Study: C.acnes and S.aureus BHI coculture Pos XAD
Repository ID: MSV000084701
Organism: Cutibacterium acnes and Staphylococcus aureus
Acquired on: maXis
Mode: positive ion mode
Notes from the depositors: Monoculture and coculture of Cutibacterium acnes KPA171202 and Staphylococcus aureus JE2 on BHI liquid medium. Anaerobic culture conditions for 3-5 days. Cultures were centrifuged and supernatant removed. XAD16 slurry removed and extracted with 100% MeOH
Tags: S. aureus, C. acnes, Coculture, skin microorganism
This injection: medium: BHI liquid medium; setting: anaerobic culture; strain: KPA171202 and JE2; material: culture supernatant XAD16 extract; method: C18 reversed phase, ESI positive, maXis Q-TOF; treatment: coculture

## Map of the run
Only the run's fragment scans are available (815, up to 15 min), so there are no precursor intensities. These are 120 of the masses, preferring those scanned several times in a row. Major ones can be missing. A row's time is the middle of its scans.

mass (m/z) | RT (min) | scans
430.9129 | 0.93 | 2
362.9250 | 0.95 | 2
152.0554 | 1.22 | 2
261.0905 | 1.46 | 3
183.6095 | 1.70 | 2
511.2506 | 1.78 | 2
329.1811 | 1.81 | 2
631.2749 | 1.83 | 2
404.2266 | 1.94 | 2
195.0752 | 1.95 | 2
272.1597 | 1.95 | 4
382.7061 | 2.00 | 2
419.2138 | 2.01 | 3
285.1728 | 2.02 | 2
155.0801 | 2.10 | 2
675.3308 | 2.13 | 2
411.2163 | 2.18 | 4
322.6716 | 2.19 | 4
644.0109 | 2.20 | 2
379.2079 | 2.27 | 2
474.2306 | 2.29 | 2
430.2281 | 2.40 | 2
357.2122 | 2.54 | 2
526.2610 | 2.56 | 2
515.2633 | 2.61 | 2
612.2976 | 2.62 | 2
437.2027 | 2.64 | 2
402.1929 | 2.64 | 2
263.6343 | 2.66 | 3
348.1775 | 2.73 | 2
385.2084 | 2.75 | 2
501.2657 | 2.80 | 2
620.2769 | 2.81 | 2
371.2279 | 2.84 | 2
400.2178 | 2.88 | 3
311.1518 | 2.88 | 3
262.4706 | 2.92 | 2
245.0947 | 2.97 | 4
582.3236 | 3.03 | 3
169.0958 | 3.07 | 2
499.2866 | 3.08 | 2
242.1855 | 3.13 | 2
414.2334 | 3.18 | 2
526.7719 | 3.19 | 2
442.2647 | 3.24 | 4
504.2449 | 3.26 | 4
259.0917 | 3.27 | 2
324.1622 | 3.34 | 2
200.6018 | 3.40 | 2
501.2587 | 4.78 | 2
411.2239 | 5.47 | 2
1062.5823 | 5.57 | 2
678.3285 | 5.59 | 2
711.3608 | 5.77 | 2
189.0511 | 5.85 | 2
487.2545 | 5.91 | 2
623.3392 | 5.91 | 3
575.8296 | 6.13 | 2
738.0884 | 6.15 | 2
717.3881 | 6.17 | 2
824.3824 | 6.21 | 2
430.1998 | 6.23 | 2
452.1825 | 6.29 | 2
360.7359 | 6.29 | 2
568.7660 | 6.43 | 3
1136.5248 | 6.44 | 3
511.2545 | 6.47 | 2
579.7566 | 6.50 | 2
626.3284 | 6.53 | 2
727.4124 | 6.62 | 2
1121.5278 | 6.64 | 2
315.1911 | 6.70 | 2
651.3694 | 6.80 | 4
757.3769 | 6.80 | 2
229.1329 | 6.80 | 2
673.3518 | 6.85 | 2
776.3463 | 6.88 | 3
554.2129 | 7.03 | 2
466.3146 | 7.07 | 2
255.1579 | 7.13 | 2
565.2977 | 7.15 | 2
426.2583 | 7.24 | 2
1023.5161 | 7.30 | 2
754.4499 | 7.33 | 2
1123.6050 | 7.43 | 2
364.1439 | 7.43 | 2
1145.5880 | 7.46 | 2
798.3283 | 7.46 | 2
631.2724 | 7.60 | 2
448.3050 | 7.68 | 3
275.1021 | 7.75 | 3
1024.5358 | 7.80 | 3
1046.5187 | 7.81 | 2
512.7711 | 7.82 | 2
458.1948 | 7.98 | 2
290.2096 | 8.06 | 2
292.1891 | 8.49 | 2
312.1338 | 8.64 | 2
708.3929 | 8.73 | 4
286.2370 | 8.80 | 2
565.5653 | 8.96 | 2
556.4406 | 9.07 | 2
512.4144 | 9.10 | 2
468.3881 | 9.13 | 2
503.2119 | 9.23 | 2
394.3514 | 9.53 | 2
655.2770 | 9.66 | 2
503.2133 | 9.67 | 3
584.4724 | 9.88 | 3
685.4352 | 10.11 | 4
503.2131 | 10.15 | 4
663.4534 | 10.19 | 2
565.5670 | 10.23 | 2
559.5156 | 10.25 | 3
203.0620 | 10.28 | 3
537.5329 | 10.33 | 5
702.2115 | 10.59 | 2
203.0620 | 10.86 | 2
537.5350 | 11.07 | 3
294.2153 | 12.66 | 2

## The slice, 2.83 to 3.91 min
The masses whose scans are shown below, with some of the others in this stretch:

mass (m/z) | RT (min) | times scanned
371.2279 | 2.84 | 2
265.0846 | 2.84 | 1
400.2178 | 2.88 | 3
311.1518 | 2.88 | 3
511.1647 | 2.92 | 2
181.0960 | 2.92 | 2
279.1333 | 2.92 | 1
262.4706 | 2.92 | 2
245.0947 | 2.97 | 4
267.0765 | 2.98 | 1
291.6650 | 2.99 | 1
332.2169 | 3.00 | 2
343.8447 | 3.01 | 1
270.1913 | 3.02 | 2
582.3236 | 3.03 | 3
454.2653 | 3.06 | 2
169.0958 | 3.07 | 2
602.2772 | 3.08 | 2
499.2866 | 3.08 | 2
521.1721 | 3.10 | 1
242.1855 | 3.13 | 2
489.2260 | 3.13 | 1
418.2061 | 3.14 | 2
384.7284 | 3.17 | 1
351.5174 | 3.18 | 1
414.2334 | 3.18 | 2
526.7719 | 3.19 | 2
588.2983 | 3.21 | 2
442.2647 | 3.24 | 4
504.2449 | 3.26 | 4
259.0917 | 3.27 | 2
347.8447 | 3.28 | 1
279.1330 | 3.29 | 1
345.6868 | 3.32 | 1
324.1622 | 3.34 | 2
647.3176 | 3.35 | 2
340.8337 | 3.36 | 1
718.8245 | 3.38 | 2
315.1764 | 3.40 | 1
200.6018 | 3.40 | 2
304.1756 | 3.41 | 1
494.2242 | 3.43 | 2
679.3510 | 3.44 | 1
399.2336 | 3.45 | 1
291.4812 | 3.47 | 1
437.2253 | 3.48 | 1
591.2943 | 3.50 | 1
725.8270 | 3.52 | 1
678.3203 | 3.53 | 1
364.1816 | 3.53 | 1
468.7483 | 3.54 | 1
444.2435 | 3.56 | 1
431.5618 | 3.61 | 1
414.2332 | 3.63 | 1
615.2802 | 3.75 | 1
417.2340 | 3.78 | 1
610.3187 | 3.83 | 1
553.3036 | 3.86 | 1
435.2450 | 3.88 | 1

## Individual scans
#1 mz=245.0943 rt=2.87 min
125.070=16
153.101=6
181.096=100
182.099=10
[M+H]+ of C10H16N2O3S; a weak lead is Cyclo(L-Pro-OMet), C[S+]([O-])CCC1NC(=O)C2CCCN2C1=O or something close to it. Estimated probability 0.63. Class: Carboxylic acids and derivatives.
Assigned peaks:
- 125.070 C6H9N2O+ (C4H8O2S lost)
- 153.101 C8H13N2O+ (C2H4O2S lost)
- 181.096 C9H13N2O2+ (CH4OS lost)

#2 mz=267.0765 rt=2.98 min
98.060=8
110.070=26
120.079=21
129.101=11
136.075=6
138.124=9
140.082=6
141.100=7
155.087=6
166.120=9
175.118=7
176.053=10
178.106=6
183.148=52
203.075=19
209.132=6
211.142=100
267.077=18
Comes out with scan 1, and the two masses fit one molecule, C10H16N2O3S, as [M+H]+ there and [M+Na]+ here. The ion is then C10H16N2NaO3S+.

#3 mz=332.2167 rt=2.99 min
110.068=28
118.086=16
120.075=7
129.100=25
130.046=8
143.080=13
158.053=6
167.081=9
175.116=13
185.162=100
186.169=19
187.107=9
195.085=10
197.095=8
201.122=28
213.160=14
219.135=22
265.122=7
Ion formula probably C15H30N3O5+. A better scan would help confirm this.

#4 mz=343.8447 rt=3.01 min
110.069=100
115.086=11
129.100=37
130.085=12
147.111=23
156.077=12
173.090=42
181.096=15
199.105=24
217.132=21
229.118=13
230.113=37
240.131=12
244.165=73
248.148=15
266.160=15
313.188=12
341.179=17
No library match. No confident formula. Small ions: 115.086 C5H11N2O+.

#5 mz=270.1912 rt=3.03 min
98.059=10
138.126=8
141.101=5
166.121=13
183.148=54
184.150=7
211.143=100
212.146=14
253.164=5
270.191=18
[M+H]+ of C12H23N5O2; a weak lead is cyclo(L-Leu-Arg), CC(C)CC1NC(=O)C(CCCNC(=N)N)NC1=O or something close to it. Estimated probability 0.51.
Assigned peaks:
- 98.059 C5H8NO+ (C7H16N4O lost)
- 138.126 C9H16N+ (C3H8N4O2 lost)
- 141.101 C7H13N2O+ (C5H11N3O lost)
- 166.121 C10H16NO+ (C2H8N4O lost)
- 183.148 C10H19N2O+ (C2H5N3O lost)
- 211.143 C11H19N2O2+ (CH5N3 lost)
- 253.164 C12H21N4O2+ (NH3 lost)
- 270.191 C12H24N5O2+ precursor
Structure candidates for C12H23N5O2 [M+H]+, most likely first:
- cyclo(L-Leu-Arg), CC(C)CC1NC(=O)C(CCCNC(=N)N)NC1=O (36%)
- CCC(C)C1NC(=O)C(CCCNC(=N)N)NC1=O (in silico) (8%)
- other (56%)

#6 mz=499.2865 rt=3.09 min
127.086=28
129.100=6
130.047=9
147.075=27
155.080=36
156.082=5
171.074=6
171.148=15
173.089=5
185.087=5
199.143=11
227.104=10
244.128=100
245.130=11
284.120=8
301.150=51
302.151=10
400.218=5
C22H39N6O7+; most likely C22H38N6O7 as [M+H]+. No structure assigned. Estimated probability 0.85. Class: Polypeptides.
Assigned peaks:
- 127.086 C6H11N2O+
- 147.075 C5H11N2O3+
- 155.080 C7H11N2O2+
- 171.148 C9H19N2O+
- 199.143 C10H19N2O2+
- 227.104 C15H15O2+
- 244.128 C10H18N3O4+
Structure candidates for C22H38N6O7 [M+H]+, most likely first:
- CC(C)C(N)C(=O)NC(C(=O)NCC(=O)N1CCCC1C(=O)NC(CCC(N)=O)C(=O)O)C(C)C (in silico) (17%)
- other (83%)

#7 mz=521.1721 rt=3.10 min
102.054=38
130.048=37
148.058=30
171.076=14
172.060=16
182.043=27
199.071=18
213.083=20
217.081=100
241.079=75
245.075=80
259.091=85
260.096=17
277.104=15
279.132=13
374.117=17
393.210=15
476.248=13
C19H29N4O13+; most likely C19H28N4O13 as [M+H]+. No structure assigned. Estimated probability 0.84.
Assigned peaks:
- 102.054 C4H8NO2+
- 171.076 C7H11N2O3+
- 172.060 C7H10NO4+
- 182.043 C8H8NO4+
- 199.071 C8H11N2O4+
- 217.081 C8H13N2O5+
- 241.079 C10H13N2O5+
- 245.075 C9H13N2O6+
- 259.091 C10H15N2O6+
- 279.132 C14H19N2O4+
- 374.117 C14H20N3O9+ (C5H9NO4 lost)
Structure candidates for C19H28N4O13 [M+H]+, most likely first:
- NC(CC(=O)O)C(=O)NC(CCC(=O)O)C(=O)NC(CCC(=O)O)C(=O)NC(CCC(=O)O)C(=O)O (in silico) (9%)
- NC(CC(=O)O)C(=O)NC(CCC(=O)O)C(=O)NC(CCC(=O)NC(CCC(=O)O)C(=O)O)C(=O)O (in silico) (3%)
- other (88%)

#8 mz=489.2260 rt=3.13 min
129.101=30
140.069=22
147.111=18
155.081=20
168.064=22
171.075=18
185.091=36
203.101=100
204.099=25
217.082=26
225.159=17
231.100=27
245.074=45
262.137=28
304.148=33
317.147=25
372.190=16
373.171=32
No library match. No confident formula. Small ions: 147.111 C6H15N2O2+.

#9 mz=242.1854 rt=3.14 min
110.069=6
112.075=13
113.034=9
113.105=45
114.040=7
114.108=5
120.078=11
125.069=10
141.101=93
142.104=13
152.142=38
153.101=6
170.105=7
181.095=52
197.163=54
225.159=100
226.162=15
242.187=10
C12H24N3O2+; most likely C12H23N3O2 as [M+H]+. No structure assigned. Estimated probability 0.84.
Assigned peaks:
- 112.075 C6H10NO+ (C6H14N2O lost)
- 113.034 C4H5N2O2+ (C8H19N lost)
- 141.101 C7H13N2O+ (C5H11NO lost)
- 152.142 C10H18N+ (C2H6N2O2 lost)
- 153.101 C8H13N2O+ (C4H11NO lost)
- 197.163 C11H21N2O+ (CH3NO lost)
- 225.159 C12H21N2O2+ (NH3 lost)
- 242.187 C12H24N3O2+ precursor
Structure candidates for C12H23N3O2 [M+H]+, most likely first:
- 3-(4-aminobutyl)-6-(2-methylpropyl)piperazine-2,5-dione, CC(C)CC1NC(=O)C(CCCCN)NC1=O (25%)
- 3-(4-aminobutyl)-6-[(2S)-butan-2-yl]piperazine-2,5-dione, CCC(C)C1NC(=O)C(CCCCN)NC1=O (in silico) (6%)
- other (69%)

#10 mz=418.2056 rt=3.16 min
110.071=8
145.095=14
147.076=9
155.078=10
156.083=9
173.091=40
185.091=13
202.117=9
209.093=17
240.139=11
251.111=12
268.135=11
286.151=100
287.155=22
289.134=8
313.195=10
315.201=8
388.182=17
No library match. No confident formula.

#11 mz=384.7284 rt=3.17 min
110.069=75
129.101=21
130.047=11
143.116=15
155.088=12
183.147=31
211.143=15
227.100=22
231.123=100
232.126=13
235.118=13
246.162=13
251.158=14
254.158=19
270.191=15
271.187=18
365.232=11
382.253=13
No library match. No confident formula.

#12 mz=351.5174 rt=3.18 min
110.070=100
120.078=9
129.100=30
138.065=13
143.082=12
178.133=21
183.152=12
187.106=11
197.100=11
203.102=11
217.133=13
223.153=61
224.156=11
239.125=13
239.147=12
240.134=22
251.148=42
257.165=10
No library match. No confident formula. Small ions: 138.065 C6H8N3O+.

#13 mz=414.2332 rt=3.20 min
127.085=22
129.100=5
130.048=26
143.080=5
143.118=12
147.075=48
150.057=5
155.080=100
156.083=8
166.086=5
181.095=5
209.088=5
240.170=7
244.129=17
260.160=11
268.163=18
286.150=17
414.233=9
[M+H]+ of C18H31N5O6; a weak lead is CC(C)CC(NC(=O)CNC(=O)C1CCCN1)C(=O)NC(CCC(N)=O)C(=O)O or something close to it. Estimated probability 0.51. Class: Polypeptides.
Assigned peaks:
- 127.085 C6H11N2O+
- 130.048 C5H8NO3+
- 143.080 C6H11N2O2+
- 143.118 C7H15N2O+
- 147.075 C5H11N2O3+
- 155.080 C7H11N2O2+
- 166.086 C9H12NO2+
- 181.095 C9H13N2O2+
- 268.163 C13H22N3O3+ (C5H10N2O3 lost)
- 286.150 C11H20N5O4+ (C7H12O2 lost)
- 414.233 C18H32N5O6+ precursor
Structure candidates for C18H31N5O6 [M+H]+, most likely first:
- CC(C)CC(NC(=O)CNC(=O)C1CCCN1)C(=O)NC(CCC(N)=O)C(=O)O (19%)
- CCC(C)C(NC(=O)CNC(=O)C1CCCN1)C(=O)NC(CCC(N)=O)C(=O)O (in silico) (5%)
- other (76%)

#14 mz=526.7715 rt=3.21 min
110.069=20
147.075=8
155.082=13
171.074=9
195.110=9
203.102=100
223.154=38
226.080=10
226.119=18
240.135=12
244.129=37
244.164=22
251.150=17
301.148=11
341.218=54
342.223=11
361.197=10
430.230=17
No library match. No confident formula. Small ions: 147.075 C5H11N2O3+.

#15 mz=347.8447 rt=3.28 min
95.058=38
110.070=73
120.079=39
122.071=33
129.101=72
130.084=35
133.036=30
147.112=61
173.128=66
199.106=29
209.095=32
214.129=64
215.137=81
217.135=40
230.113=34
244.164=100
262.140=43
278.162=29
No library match. No confident formula. Small ions: 147.112 C6H15N2O2+, 120.079 C8H10N+. Possible markers: 120.079 (phenylalanine immonium).

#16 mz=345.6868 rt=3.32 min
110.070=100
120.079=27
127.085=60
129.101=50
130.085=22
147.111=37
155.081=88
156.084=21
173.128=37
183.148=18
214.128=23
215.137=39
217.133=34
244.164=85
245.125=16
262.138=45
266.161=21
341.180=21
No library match. No confident formula. Small ions: 120.079 C8H10N+, 110.070 C5H8N3+. Possible markers: 120.079 (phenylalanine immonium), 110.070 (histidine immonium).

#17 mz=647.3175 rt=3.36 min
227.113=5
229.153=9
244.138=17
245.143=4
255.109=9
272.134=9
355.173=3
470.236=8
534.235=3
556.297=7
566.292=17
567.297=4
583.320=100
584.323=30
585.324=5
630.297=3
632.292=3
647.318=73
Ion formula probably C26H47N8O9S+.

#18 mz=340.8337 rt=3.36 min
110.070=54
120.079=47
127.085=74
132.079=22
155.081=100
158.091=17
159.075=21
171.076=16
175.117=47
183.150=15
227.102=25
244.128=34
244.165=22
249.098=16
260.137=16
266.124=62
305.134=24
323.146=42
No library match. No confident formula. Small ions: 120.079 C8H10N+, 110.070 C5H8N3+. Possible markers: 120.079 (phenylalanine immonium), 110.070 (histidine immonium).

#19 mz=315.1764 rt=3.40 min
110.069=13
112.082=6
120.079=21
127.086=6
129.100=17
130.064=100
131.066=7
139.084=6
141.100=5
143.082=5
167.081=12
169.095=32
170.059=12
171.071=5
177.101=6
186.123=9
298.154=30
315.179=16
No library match. No confident formula. Small ions: 130.064 C9H8N+, 120.079 C8H10N+. Possible markers: 130.064 (indole methylene), 120.079 (phenylalanine immonium).

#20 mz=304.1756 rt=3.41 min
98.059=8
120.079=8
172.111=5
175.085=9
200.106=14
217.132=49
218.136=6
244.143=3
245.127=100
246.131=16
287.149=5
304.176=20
[M+H]+ of C15H21N5O2; probably N=C(N)NCCCC1NC(=O)C(Cc2ccccc2)NC1=O or a near isomer. Estimated probability 0.75. Class: Carboxylic acids and derivatives.
Assigned peaks:
- 98.059 C5H8NO+
- 172.111 C12H14N+ (C3H8N4O2 lost)
- 175.085 C10H11N2O+ (C5H11N3O lost)
- 200.106 C13H14NO+ (C2H8N4O lost)
- 217.132 C13H17N2O+ (C2H5N3O lost)
- 245.127 C14H17N2O2+ (CH5N3 lost)
- 287.149 C15H19N4O2+ (NH3 lost)
- 304.176 C15H22N5O2+ precursor

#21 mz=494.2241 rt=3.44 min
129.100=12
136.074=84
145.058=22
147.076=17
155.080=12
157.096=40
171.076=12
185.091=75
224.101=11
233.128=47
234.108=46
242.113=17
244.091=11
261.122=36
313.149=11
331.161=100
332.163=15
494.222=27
[M+H]+ of C22H31N5O8; a weak lead is CC(NC(=O)CNC(=O)C(CO)NC(=O)C1CCCN1C(=O)C(N)Cc1ccc(O)cc1)C(=O)O or something close to it. Estimated probability 0.69. Class: Polypeptides.
Assigned peaks:
- 136.074 C8H10NO+
- 155.080 C7H11N2O2+
- 157.096 C7H13N2O2+
- 171.076 C7H11N2O3+
- 185.091 C8H13N2O3+
- 224.101 C10H14N3O3+
- 233.128 C13H17N2O2+
- 244.091 C9H14N3O5+
- 261.122 C14H17N2O3+
- 313.149 C13H21N4O5+ (C9H11NO3 lost)
- 494.222 C22H32N5O8+ precursor

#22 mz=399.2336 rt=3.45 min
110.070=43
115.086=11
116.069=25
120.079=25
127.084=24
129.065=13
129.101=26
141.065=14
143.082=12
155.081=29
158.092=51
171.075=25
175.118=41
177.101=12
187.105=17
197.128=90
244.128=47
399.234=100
[M+H]+ of C17H30N6O5; a weak lead is Pyroglutamylisoleucylarginine, CCC(C)C(NC(=O)C1CCC(=O)N1)C(=O)NC(CCCN=C(N)N)C(=O)O or something close to it. Estimated probability 0.50.
Assigned peaks:
- 110.070 C5H8N3+
- 115.086 C5H11N2O+
- 116.069 C5H10NO2+
- 120.079 C8H10N+
- 129.065 C5H9N2O2+
- 129.101 C6H13N2O+
- 141.065 C6H9N2O2+
- 155.081 C7H11N2O2+
- 158.092 C6H12N3O2+
- 171.075 C7H11N2O3+
- 175.118 C6H15N4O2+
- 177.101 C10H13N2O+
- 197.128 C10H17N2O2+
- 244.128 C10H18N3O4+ (C7H13N3O lost)
- 399.234 C17H31N6O5+ precursor

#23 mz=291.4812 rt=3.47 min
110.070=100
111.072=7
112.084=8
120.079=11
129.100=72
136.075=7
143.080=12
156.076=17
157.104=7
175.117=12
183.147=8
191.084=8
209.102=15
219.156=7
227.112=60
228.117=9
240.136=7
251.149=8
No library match. No confident formula.

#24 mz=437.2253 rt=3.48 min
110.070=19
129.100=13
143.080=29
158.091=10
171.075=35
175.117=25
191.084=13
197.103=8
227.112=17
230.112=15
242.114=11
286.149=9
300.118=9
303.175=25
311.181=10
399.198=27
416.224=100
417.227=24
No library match. No confident formula. Small ions: 171.075 C7H11N2O3+, 158.091 C6H12N3O2+, 143.080 C6H11N2O2+.

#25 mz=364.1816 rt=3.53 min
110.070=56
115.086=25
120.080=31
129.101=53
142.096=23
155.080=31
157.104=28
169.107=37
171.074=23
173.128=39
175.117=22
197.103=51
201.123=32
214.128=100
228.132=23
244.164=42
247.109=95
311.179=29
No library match. No confident formula. Small ions: 120.080 C8H10N+, 115.086 C5H11N2O+, 110.070 C5H8N3+. Possible markers: 120.080 (phenylalanine immonium), 110.070 (histidine immonium).

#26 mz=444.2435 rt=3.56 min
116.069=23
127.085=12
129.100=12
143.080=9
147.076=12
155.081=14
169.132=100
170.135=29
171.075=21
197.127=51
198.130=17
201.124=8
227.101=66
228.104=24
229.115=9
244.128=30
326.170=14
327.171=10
C19H34N5O7+; most likely C19H33N5O7 as [M+H]+. No structure assigned. Estimated probability 0.87.
Assigned peaks:
- 116.069 C5H10NO2+
- 127.085 C6H11N2O+
- 143.080 C6H11N2O2+
- 147.076 C5H11N2O3+
- 155.081 C7H11N2O2+
- 169.132 C9H17N2O+
- 171.075 C7H11N2O3+
- 197.127 C10H17N2O2+
- 227.101 C10H15N2O4+
- 244.128 C10H18N3O4+

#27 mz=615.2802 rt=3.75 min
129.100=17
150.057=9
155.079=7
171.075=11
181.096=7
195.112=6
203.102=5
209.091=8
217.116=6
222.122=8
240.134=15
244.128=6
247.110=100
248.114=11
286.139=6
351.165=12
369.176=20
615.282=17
C26H43N6O9S+; most likely C26H42N6O9S as [M+H]+. No structure assigned. Estimated probability 0.89. Class: Polypeptides.
Assigned peaks:
- 150.057 C5H12NO2S+
- 171.075 C7H11N2O3+
- 181.096 C9H13N2O2+
- 195.112 C10H15N2O2+
- 209.091 C10H13N2O3+
- 217.116 C9H17N2O4+
- 222.122 C11H16N3O2+
- 244.128 C10H18N3O4+
- 286.139 C12H20N3O5+
- 615.282 C26H43N6O9S+ precursor
Structure candidates for C26H42N6O9S [M+H]+, most likely first:
- CSCCC(NC(=O)C1CCCN1C(=O)C(CCC(=O)O)NC(=O)C(CCCCN)NC(=O)C1CCC(=O)N1)C(=O)O (in silico) (23%)
- other (77%)

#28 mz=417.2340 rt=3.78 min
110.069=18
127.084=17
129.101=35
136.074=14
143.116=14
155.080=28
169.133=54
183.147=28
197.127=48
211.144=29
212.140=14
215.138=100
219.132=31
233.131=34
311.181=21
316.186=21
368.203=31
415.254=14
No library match. No confident formula.

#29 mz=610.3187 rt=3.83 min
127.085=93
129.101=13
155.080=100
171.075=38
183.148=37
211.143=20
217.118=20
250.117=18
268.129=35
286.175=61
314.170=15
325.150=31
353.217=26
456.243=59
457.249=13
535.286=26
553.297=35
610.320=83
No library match. No confident formula. Mass differences fit C2H5NO2 to 535.286. Small ions: 171.075 C7H11N2O3+.

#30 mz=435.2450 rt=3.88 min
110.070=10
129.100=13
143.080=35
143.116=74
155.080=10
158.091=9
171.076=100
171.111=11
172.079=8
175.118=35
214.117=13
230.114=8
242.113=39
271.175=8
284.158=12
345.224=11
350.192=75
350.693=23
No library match. No confident formula. Small ions: 158.091 C6H12N3O2+, 143.080 C6H11N2O2+.

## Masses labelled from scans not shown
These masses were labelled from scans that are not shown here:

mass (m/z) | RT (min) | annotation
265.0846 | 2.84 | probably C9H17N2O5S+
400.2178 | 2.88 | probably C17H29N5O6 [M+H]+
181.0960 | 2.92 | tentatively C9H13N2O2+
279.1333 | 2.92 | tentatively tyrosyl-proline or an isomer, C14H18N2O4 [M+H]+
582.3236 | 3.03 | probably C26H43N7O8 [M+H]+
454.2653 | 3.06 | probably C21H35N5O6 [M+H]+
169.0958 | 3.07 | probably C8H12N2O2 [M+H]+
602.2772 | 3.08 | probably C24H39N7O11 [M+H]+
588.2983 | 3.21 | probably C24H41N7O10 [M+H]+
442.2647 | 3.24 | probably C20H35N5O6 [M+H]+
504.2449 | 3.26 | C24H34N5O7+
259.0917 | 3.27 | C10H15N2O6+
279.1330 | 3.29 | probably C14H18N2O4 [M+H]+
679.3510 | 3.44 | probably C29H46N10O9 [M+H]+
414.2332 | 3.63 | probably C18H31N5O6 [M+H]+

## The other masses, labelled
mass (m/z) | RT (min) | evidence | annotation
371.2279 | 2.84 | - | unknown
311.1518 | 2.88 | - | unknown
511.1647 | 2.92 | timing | probably [2M+Na]+ of the molecule that gives 245.0947 (tentatively Cyclo(L-Pro-OMet) or an isomer)
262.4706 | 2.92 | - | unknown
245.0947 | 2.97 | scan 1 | tentatively Cyclo(L-Pro-OMet) or an isomer, C10H16N2O3S [M+H]+
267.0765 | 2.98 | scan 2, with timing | probably [M+Na]+ of the molecule that gives 245.0947 (tentatively Cyclo(L-Pro-OMet) or an isomer)
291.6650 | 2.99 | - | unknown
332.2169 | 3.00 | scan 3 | tentatively C15H30N3O5+
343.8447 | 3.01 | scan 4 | unknown
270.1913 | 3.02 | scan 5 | tentatively cyclo(L-Leu-Arg) or an isomer, C12H23N5O2 [M+H]+
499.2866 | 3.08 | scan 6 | probably C22H38N6O7 [M+H]+
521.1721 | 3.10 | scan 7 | probably C19H28N4O13 [M+H]+
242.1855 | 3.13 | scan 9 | probably C12H23N3O2 [M+H]+
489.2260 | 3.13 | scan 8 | unknown
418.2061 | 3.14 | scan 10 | unknown
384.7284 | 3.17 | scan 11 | unknown
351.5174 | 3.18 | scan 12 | unknown
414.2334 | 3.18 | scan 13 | tentatively CC(C)CC(NC(=O)CNC(=O)C1CCCN1)C(=O)NC(CCC(N)=O)C(=O)O or an isomer, C18H31N5O6 [M+H]+
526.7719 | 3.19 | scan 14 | unknown
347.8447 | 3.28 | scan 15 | unknown
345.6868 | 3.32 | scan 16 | unknown
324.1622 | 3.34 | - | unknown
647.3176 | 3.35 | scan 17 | tentatively C26H47N8O9S+
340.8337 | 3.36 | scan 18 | unknown
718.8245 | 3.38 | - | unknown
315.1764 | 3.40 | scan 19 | unknown
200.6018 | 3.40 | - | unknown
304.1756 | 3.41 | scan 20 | likely N=C(N)NCCCC1NC(=O)C(Cc2ccccc2)NC1=O or an isomer, C15H21N5O2 [M+H]+
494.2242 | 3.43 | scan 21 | tentatively CC(NC(=O)CNC(=O)C(CO)NC(=O)C1CCCN1C(=O)C(N)Cc1ccc(O)cc1)C(=O)O or an isomer, C22H31N5O8 [M+H]+
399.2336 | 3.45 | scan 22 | tentatively Pyroglutamylisoleucylarginine or an isomer, C17H30N6O5 [M+H]+
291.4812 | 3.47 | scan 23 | unknown
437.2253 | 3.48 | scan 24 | unknown
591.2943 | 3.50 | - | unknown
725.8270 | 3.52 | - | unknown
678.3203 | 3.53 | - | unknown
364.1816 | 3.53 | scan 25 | unknown
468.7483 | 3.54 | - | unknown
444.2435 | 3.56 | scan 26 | probably C19H33N5O7 [M+H]+
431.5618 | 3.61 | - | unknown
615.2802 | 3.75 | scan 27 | probably C26H42N6O9S [M+H]+
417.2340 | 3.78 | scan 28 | unknown
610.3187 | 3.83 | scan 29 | unknown
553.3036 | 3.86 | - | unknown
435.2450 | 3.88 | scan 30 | unknown

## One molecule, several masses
- At 2.97 min, 3 masses probably come from one molecule, tentatively Cyclo(L-Pro-OMet) or an isomer (C10H16N2O3S): 245.0947 [M+H]+, 267.0765 [M+Na]+ and 511.1647 [2M+Na]+.